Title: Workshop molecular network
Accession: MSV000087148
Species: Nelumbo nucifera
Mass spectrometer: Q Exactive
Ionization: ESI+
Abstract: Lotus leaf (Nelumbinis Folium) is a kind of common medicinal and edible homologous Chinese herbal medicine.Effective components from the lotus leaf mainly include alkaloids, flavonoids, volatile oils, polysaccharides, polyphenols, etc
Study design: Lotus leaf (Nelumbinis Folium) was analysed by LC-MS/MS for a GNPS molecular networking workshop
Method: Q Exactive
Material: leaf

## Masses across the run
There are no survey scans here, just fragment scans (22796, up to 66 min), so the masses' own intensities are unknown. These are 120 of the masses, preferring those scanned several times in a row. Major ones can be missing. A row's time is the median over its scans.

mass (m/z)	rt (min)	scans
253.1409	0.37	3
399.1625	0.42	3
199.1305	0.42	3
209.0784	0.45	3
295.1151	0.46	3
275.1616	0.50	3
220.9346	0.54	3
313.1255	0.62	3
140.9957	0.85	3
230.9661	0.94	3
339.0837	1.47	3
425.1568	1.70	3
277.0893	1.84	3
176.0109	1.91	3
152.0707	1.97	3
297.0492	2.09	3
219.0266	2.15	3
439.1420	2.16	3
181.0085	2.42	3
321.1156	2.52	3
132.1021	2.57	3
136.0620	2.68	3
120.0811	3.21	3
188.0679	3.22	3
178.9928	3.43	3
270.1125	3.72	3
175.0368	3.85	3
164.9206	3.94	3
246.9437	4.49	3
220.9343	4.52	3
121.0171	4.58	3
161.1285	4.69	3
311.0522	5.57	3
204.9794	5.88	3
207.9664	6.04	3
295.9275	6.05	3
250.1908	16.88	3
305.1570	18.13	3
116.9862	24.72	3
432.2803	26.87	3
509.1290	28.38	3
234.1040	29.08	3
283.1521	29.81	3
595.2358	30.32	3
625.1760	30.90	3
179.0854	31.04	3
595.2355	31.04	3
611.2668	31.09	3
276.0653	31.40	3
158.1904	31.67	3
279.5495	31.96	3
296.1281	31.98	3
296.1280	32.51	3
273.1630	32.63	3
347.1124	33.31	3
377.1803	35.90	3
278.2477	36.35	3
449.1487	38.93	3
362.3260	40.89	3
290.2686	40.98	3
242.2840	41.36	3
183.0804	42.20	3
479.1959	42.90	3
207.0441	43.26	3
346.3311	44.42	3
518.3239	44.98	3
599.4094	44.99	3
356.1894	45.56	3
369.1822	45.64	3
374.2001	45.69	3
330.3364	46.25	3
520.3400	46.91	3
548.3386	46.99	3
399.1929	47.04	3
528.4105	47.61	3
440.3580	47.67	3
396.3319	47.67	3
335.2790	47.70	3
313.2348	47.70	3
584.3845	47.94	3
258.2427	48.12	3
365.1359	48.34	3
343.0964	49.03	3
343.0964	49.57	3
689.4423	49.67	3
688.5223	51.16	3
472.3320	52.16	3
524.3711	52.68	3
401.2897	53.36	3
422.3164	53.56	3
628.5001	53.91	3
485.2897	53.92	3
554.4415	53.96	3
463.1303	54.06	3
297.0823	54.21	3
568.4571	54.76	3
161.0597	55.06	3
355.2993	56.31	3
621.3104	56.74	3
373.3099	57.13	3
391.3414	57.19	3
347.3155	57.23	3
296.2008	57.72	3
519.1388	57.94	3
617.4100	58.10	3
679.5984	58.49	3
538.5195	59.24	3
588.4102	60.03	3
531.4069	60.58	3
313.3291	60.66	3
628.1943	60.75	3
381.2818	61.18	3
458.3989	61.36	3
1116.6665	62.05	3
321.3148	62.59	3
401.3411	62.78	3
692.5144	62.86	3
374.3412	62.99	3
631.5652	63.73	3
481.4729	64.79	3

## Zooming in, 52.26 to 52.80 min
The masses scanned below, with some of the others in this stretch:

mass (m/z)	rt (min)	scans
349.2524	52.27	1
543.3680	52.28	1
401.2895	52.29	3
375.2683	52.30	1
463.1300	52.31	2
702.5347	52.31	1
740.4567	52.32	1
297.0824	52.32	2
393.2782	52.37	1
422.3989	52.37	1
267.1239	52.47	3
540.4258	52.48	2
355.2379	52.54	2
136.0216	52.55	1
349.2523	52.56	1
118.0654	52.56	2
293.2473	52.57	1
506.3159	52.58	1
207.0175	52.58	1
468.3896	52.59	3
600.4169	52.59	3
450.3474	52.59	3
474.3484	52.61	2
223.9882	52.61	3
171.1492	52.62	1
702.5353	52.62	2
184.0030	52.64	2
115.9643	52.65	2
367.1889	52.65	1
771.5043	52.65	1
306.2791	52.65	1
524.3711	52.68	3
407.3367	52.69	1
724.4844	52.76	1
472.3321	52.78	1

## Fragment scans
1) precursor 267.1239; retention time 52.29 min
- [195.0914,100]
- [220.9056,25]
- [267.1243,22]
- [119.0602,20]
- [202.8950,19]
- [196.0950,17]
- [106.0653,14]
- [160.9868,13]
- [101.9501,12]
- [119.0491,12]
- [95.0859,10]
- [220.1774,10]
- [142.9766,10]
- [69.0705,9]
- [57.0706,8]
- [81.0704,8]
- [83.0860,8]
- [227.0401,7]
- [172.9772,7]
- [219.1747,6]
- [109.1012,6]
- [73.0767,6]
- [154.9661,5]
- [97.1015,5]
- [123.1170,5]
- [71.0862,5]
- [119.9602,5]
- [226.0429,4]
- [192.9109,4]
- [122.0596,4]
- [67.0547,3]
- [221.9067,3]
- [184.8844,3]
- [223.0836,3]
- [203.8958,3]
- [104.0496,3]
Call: Candidate ion formulas, none certain: C15H15N4O+ 0.55. Top candidate: [M+H]+ of C15H14N4O. If C15H15N4O+: assigned ions: 195.0914 C13H11N2+, 119.0602 C7H7N2+, 119.0491 C8H7O+, 106.0653 C7H8N+, 95.0859 C7H11+, 81.0704 C6H9+, 73.0767 C3H9N2+, 69.0705 C5H9+, 57.0706 C4H9+.

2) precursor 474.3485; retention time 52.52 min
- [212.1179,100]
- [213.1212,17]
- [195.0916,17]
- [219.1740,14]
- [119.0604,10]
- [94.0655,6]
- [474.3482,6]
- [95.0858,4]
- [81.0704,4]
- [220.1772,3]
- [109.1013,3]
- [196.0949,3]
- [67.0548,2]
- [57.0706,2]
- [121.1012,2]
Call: Fragments with one fitting formula: 119.0604 C7H7N2+, 94.0655 C6H8N+.

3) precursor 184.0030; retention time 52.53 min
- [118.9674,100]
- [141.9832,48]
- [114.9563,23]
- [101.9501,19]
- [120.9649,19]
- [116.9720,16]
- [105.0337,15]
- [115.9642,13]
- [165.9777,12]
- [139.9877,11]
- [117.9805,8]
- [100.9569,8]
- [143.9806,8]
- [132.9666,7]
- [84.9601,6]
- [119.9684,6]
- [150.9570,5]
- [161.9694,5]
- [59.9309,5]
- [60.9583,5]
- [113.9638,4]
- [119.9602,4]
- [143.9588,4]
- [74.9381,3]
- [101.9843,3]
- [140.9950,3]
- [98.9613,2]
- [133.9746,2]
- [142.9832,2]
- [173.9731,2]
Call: Reads as inorganic or metal-containing ion.

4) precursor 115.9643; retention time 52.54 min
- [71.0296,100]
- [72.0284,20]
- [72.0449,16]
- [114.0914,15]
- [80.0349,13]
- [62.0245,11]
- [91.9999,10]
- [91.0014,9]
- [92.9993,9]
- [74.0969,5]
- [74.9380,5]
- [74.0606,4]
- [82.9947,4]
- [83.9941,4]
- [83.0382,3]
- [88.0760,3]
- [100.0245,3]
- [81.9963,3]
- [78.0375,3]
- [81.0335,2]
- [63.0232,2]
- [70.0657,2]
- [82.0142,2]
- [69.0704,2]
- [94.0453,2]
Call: Not annotated.

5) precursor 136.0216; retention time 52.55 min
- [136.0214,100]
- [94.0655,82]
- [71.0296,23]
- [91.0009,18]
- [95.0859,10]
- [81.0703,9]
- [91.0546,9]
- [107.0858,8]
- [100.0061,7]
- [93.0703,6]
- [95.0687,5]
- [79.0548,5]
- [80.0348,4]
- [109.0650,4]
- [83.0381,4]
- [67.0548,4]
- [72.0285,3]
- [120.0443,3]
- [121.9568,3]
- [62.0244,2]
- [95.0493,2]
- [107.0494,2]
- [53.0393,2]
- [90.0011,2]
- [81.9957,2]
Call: Ion formula probably C7H6NS+. This spectrum alone may not be enough to confirm it. Much of the strong signal is not assigned to this ion.

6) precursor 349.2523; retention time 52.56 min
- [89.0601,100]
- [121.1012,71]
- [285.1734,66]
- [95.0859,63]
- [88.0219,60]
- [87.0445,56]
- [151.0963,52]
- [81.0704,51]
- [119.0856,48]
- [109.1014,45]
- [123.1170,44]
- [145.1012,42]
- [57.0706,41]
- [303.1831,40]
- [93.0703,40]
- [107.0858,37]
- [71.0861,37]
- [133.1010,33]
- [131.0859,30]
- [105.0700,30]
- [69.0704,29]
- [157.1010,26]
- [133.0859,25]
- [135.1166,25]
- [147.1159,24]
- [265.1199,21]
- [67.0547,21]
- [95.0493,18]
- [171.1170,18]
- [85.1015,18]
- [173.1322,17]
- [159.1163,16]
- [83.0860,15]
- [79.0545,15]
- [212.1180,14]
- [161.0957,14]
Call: Fragments with one fitting formula: 173.1322 C13H17+, 171.1170 C13H15+, 157.1010 C12H13+, 145.1012 C11H13+, 135.1166 C10H15+, 133.1010 C10H13+, 133.0859 C6H13O3+, 131.0859 C10H11+, 123.1170 C9H15+, 121.1012 C9H13+, 119.0856 C9H11+, 109.1014 C8H13+, 107.0858 C8H11+, 105.0700 C8H9+, 95.0859 C7H11+, 95.0493 C6H7O+, 93.0703 C7H9+, 89.0601 C4H9O2+, 87.0445 C4H7O2+, 85.1015 C6H13+, 83.0860 C6H11+, 81.0704 C6H9+, 79.0545 C6H7+, 71.0861 C5H11+, 69.0704 C5H9+, 67.0547 C5H7+.

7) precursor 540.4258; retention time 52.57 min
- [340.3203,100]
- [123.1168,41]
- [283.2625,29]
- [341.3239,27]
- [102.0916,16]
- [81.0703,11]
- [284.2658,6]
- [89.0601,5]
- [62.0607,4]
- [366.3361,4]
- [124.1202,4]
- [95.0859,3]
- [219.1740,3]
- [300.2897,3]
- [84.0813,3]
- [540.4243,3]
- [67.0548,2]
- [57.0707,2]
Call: Likely formula C31H57NO6 ([M+H]+, ion C31H58NO6+).
Possible structures for C31H57NO6 [M+H]+ (probability): CCCCCCCCCCCCCCCC(=O)OCCN1C(C)(C)CC(OC(=O)CCC(=O)O)CC1(C)C (in silico), p=23% | none of these, p=77%
Peak formulas, by exact mass: 540.4243 C31H58NO6+ precursor | 366.3361 C23H44NO2+ | 340.3203 C21H42NO2+ | 283.2625 C18H35O2+ | 123.1168 C9H15+ | 102.0916 C5H12NO+ | 81.0703 C6H9+ | 62.0607 C2H8NO+

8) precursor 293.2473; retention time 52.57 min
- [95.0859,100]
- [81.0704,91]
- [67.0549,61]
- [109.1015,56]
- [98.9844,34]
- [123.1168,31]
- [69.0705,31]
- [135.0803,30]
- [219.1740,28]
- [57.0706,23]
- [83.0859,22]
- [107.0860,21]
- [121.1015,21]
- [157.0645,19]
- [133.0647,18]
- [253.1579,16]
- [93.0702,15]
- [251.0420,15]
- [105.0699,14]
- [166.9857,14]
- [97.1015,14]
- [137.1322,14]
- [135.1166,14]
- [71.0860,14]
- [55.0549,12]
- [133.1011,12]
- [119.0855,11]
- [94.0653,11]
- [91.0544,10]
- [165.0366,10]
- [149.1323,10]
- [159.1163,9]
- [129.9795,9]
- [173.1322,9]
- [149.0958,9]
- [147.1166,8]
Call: A weak lead: FA 18:3 methyl ester, C19H32O2, [M+H]+.
Peak formulas, by exact mass: 219.1740 C15H23O+ | 159.1163 C12H15+ | 149.1323 C11H17+ | 149.0958 C10H13O+ | 147.1166 C11H15+ | 137.1322 C10H17+ | 135.1166 C10H15+ | 135.0803 C9H11O+ | 133.1011 C10H13+ | 133.0647 C9H9O+ | 123.1168 C9H15+ | 121.1015 C9H13+ | 119.0855 C9H11+ | 109.1015 C8H13+ | 107.0860 C8H11+ | 105.0699 C8H9+ | 97.1015 C7H13+ | 95.0859 C7H11+ | 93.0702 C7H9+ | 91.0544 C7H7+ | 83.0859 C6H11+ | 81.0704 C6H9+ | 71.0860 C5H11+ | 69.0705 C5H9+ | 67.0549 C5H7+ | 57.0706 C4H9+ | 55.0549 C4H7+

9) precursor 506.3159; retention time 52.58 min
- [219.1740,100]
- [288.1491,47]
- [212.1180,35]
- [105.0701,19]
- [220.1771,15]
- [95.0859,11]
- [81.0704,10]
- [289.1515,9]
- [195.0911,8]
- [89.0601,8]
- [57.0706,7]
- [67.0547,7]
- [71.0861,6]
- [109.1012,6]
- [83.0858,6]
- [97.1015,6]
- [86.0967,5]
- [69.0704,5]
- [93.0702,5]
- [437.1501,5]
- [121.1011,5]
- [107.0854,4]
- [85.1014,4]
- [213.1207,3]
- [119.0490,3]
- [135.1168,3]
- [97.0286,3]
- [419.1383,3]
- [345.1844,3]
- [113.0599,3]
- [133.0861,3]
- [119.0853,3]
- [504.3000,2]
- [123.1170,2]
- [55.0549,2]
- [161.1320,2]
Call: Fragments with one fitting formula: 109.1012 C8H13+, 105.0701 C8H9+, 97.1015 C7H13+, 95.0859 C7H11+, 93.0702 C7H9+, 89.0601 C4H9O2+, 86.0967 C5H12N+, 83.0858 C6H11+, 81.0704 C6H9+, 69.0704 C5H9+, 67.0547 C5H7+.

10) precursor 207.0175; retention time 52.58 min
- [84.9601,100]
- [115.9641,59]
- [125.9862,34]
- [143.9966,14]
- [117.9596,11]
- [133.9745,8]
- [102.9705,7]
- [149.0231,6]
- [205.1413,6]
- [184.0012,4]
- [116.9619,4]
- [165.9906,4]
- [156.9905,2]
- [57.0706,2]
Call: Reads as inorganic or metal-containing ion.

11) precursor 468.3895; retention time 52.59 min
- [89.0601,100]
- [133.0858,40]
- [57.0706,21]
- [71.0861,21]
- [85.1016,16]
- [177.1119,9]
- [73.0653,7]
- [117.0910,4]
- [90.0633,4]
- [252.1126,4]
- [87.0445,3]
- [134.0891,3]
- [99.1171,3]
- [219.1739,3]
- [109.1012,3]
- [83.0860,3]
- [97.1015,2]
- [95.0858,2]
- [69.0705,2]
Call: Tentatively Hexaethylene glycol monododecyl ether, CCCCCCCCCCCCOCCOCCOCCOCCOCCOCCO or a related isomer (C24H50O7, [M+NH4]+). Likely class: Organooxygen compounds.
Possible structures for C24H50O7 [M+NH4]+ (probability): Hexaethylene glycol monododecyl ether, CCCCCCCCCCCCOCCOCCOCCOCCOCCOCCO, p=34% | none of these, p=66%
Peak formulas, by exact mass: 117.0910 C6H13O2+ | 85.1016 C6H13+ | 73.0653 C4H9O+ | 71.0861 C5H11+ | 57.0706 C4H9+

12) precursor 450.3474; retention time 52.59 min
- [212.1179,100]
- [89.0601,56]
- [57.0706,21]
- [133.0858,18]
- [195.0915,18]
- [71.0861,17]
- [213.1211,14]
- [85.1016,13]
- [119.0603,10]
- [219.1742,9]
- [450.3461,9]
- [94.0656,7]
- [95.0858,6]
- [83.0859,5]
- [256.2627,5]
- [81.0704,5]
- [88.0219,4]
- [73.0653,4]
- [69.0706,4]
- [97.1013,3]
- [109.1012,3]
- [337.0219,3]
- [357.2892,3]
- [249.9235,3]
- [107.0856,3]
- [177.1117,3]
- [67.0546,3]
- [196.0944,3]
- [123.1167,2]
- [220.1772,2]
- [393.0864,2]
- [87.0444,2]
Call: Likely formula C29H43N3O ([M+H]+, ion C29H44N3O+).
Possible structures for C29H43N3O [M+H]+ (probability): CCCCCCCCCCCCCCCC(=O)NC(=Nc1ccccc1)Nc1ccccc1 (in silico), p=22% | none of these, p=78%
Peak formulas, by exact mass: 450.3461 C29H44N3O+ precursor | 219.1742 C15H23O+ | 212.1179 C13H14N3+ | 195.0915 C13H11N2+ | 119.0603 C7H7N2+ | 95.0858 C7H11+ | 94.0656 C6H8N+ | 85.1016 C6H13+ | 83.0859 C6H11+ | 81.0704 C6H9+ | 73.0653 C4H9O+ | 71.0861 C5H11+ | 57.0706 C4H9+

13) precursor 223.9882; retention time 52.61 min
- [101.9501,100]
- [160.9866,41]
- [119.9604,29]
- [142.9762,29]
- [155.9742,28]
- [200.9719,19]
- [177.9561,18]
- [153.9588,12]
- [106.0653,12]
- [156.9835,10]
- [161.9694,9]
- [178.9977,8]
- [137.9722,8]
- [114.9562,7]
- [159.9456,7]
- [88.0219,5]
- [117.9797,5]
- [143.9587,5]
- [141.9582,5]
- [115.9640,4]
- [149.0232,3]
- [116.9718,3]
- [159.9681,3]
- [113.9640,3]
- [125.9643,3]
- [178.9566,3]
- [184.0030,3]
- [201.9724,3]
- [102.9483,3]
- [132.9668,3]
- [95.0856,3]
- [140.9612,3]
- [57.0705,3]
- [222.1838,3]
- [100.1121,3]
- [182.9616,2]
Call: Reads as inorganic or metal-containing ion.

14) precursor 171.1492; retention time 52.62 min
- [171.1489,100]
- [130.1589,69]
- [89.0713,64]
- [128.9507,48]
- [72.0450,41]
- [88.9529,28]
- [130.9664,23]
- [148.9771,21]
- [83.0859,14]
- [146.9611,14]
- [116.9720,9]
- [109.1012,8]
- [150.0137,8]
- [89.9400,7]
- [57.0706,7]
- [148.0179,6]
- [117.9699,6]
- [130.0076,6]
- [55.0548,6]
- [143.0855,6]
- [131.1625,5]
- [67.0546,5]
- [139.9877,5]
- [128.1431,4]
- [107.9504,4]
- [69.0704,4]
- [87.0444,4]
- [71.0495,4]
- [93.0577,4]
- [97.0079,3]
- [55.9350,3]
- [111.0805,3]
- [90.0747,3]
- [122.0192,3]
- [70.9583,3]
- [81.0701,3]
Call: Ion formula probably C9H19N2O+.

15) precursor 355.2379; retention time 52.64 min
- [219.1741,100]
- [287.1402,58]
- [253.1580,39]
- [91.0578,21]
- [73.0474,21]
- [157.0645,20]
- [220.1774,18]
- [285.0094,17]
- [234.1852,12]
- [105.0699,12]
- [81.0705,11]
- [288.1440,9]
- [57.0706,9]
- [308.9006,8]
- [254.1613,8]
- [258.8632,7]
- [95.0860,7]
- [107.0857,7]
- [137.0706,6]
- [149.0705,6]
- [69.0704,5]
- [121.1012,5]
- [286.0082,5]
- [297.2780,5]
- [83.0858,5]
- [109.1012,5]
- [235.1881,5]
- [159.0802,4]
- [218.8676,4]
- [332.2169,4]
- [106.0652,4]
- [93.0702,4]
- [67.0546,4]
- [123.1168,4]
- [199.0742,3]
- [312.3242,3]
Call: Ion formula probably C22H31N2O2+. This spectrum alone may not be enough to confirm it.
Possible structures for C22H30N2O2 [M+H]+ (probability): 1-[(3,5-ditert-butyl-4-hydroxyphenyl)methyl]-3-phenylurea, CC(C)(C)c1cc(CNC(=O)Nc2ccccc2)cc(C(C)(C)C)c1O, p=17% | none of these, p=83%
Peak formulas, by exact mass: 253.1580 C18H21O+ | 234.1852 C15H24NO+ | 219.1741 C15H23O+ | 159.0802 C11H11O+ | 157.0645 C11H9O+ | 149.0705 C8H9N2O+ | 137.0706 C7H9N2O+ | 121.1012 C9H13+ | 109.1012 C8H13+ | 107.0857 C8H11+ | 105.0699 C8H9+ | 95.0860 C7H11+ | 83.0858 C6H11+ | 81.0705 C6H9+ | 69.0704 C5H9+ | 57.0706 C4H9+

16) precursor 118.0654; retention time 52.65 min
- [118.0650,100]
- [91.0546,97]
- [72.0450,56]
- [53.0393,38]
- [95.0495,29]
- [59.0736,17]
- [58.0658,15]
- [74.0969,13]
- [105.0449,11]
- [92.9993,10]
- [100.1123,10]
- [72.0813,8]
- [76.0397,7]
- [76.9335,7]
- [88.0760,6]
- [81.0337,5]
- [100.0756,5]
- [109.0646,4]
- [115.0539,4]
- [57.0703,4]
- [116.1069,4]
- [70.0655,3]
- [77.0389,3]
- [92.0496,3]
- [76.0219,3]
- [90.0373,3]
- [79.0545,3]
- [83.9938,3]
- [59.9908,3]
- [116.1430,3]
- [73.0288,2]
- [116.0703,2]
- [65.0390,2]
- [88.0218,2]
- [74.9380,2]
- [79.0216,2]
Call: Composition C8H8N+; not identified further.

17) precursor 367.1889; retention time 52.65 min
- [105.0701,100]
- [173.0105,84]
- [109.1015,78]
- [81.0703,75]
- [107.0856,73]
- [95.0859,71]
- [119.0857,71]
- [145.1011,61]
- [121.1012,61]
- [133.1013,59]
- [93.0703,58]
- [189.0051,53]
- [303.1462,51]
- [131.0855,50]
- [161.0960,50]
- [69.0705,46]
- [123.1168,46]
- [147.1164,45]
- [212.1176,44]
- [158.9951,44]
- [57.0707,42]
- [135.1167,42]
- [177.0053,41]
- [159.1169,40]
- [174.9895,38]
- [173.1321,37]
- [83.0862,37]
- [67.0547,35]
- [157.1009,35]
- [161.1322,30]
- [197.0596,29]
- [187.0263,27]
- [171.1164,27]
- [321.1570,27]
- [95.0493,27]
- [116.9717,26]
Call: Fragments with one fitting formula: 173.1321 C13H17+, 161.1322 C12H17+, 159.1169 C12H15+, 157.1009 C12H13+, 145.1011 C11H13+, 135.1167 C10H15+, 133.1013 C10H13+, 131.0855 C10H11+, 123.1168 C9H15+, 121.1012 C9H13+, 119.0857 C9H11+, 109.1015 C8H13+, 107.0856 C8H11+, 105.0701 C8H9+, 95.0859 C7H11+, 95.0493 C6H7O+, 93.0703 C7H9+, 81.0703 C6H9+, 67.0547 C5H7+.

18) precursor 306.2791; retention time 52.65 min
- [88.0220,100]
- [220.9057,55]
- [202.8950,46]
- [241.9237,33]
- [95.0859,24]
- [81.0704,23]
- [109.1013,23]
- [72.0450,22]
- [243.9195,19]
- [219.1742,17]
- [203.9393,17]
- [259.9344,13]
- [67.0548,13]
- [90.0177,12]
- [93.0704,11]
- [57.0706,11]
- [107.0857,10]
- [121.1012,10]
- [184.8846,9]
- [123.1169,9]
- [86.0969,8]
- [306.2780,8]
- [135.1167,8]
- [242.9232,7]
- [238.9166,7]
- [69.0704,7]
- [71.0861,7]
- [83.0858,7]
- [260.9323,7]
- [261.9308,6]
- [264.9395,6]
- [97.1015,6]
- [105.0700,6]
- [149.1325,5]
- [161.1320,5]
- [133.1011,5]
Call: Composition C20H36NO+; not identified further. Possibly formed in the source. Much of the strong signal is not assigned to this ion.

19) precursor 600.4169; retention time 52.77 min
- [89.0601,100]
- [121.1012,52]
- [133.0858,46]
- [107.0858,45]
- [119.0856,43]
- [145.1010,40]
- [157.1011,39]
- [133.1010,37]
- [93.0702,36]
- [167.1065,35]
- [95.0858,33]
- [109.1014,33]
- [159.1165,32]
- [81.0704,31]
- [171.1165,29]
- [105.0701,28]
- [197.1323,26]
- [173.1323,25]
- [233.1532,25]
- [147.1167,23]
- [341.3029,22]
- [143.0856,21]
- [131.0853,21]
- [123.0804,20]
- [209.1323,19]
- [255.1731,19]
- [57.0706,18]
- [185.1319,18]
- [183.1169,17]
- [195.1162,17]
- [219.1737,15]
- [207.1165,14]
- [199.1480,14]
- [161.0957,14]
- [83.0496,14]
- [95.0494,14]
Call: Fragments with one fitting formula: 173.1323 C13H17+, 171.1165 C13H15+, 159.1165 C12H15+, 157.1011 C12H13+, 147.1167 C11H15+, 145.1010 C11H13+, 143.0856 C11H11+, 133.1010 C10H13+, 133.0858 C6H13O3+, 131.0853 C10H11+, 123.0804 C8H11O+, 121.1012 C9H13+, 119.0856 C9H11+, 109.1014 C8H13+, 107.0858 C8H11+, 105.0701 C8H9+, 95.0858 C7H11+, 95.0494 C6H7O+, 93.0702 C7H9+, 89.0601 C4H9O2+, 83.0496 C5H7O+, 81.0704 C6H9+.

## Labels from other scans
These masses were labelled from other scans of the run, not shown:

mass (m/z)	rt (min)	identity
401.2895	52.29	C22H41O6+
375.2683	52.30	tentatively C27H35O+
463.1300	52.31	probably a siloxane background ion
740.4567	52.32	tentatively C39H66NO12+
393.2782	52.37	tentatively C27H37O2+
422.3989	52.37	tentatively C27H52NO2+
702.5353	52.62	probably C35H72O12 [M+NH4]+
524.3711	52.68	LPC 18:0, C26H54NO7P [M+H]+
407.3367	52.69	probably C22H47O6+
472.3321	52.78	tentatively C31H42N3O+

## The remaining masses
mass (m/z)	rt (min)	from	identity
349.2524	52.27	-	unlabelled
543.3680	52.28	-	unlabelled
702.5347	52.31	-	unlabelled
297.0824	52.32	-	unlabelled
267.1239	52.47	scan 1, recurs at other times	unlabelled (perhaps background, or a peak's tail)
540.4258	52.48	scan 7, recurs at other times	probably C31H57NO6 [M+H]+ (perhaps background, or a peak's tail)
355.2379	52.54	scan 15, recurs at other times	tentatively C22H31N2O2+ (perhaps background, or a peak's tail)
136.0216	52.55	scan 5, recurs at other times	tentatively C7H6NS+ (the spectrum may be mixed) (perhaps background, or a peak's tail)
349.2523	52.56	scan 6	unlabelled
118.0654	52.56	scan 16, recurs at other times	probably C8H8N+ (perhaps background, or a peak's tail)
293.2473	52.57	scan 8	tentatively FA 18:3 methyl ester, C19H32O2 [M+H]+
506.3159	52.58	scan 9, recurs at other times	unlabelled (perhaps background, or a peak's tail)
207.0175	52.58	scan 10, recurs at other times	probably an inorganic or metal-containing ion (perhaps background, or a peak's tail)
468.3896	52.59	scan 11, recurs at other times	tentatively Hexaethylene glycol monododecyl ether or an isomer, C24H50O7 [M+NH4]+, usually a lab contaminant (perhaps background, or a peak's tail)
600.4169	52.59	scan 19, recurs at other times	unlabelled (perhaps background, or a peak's tail)
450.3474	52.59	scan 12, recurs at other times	probably C29H43N3O [M+H]+ (perhaps background, or a peak's tail)
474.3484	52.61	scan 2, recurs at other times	unlabelled (perhaps background, or a peak's tail)
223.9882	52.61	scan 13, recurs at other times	probably an inorganic or metal-containing ion (perhaps background, or a peak's tail)
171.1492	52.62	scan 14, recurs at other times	tentatively C9H19N2O+ (perhaps background, or a peak's tail)
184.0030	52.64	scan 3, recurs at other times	probably an inorganic or metal-containing ion (perhaps background, or a peak's tail)
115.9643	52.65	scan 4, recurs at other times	unlabelled (perhaps background, or a peak's tail)
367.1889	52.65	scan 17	unlabelled
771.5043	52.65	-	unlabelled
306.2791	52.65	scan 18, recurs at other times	probably C20H36NO+ (the spectrum may be mixed) (perhaps background, or a peak's tail)
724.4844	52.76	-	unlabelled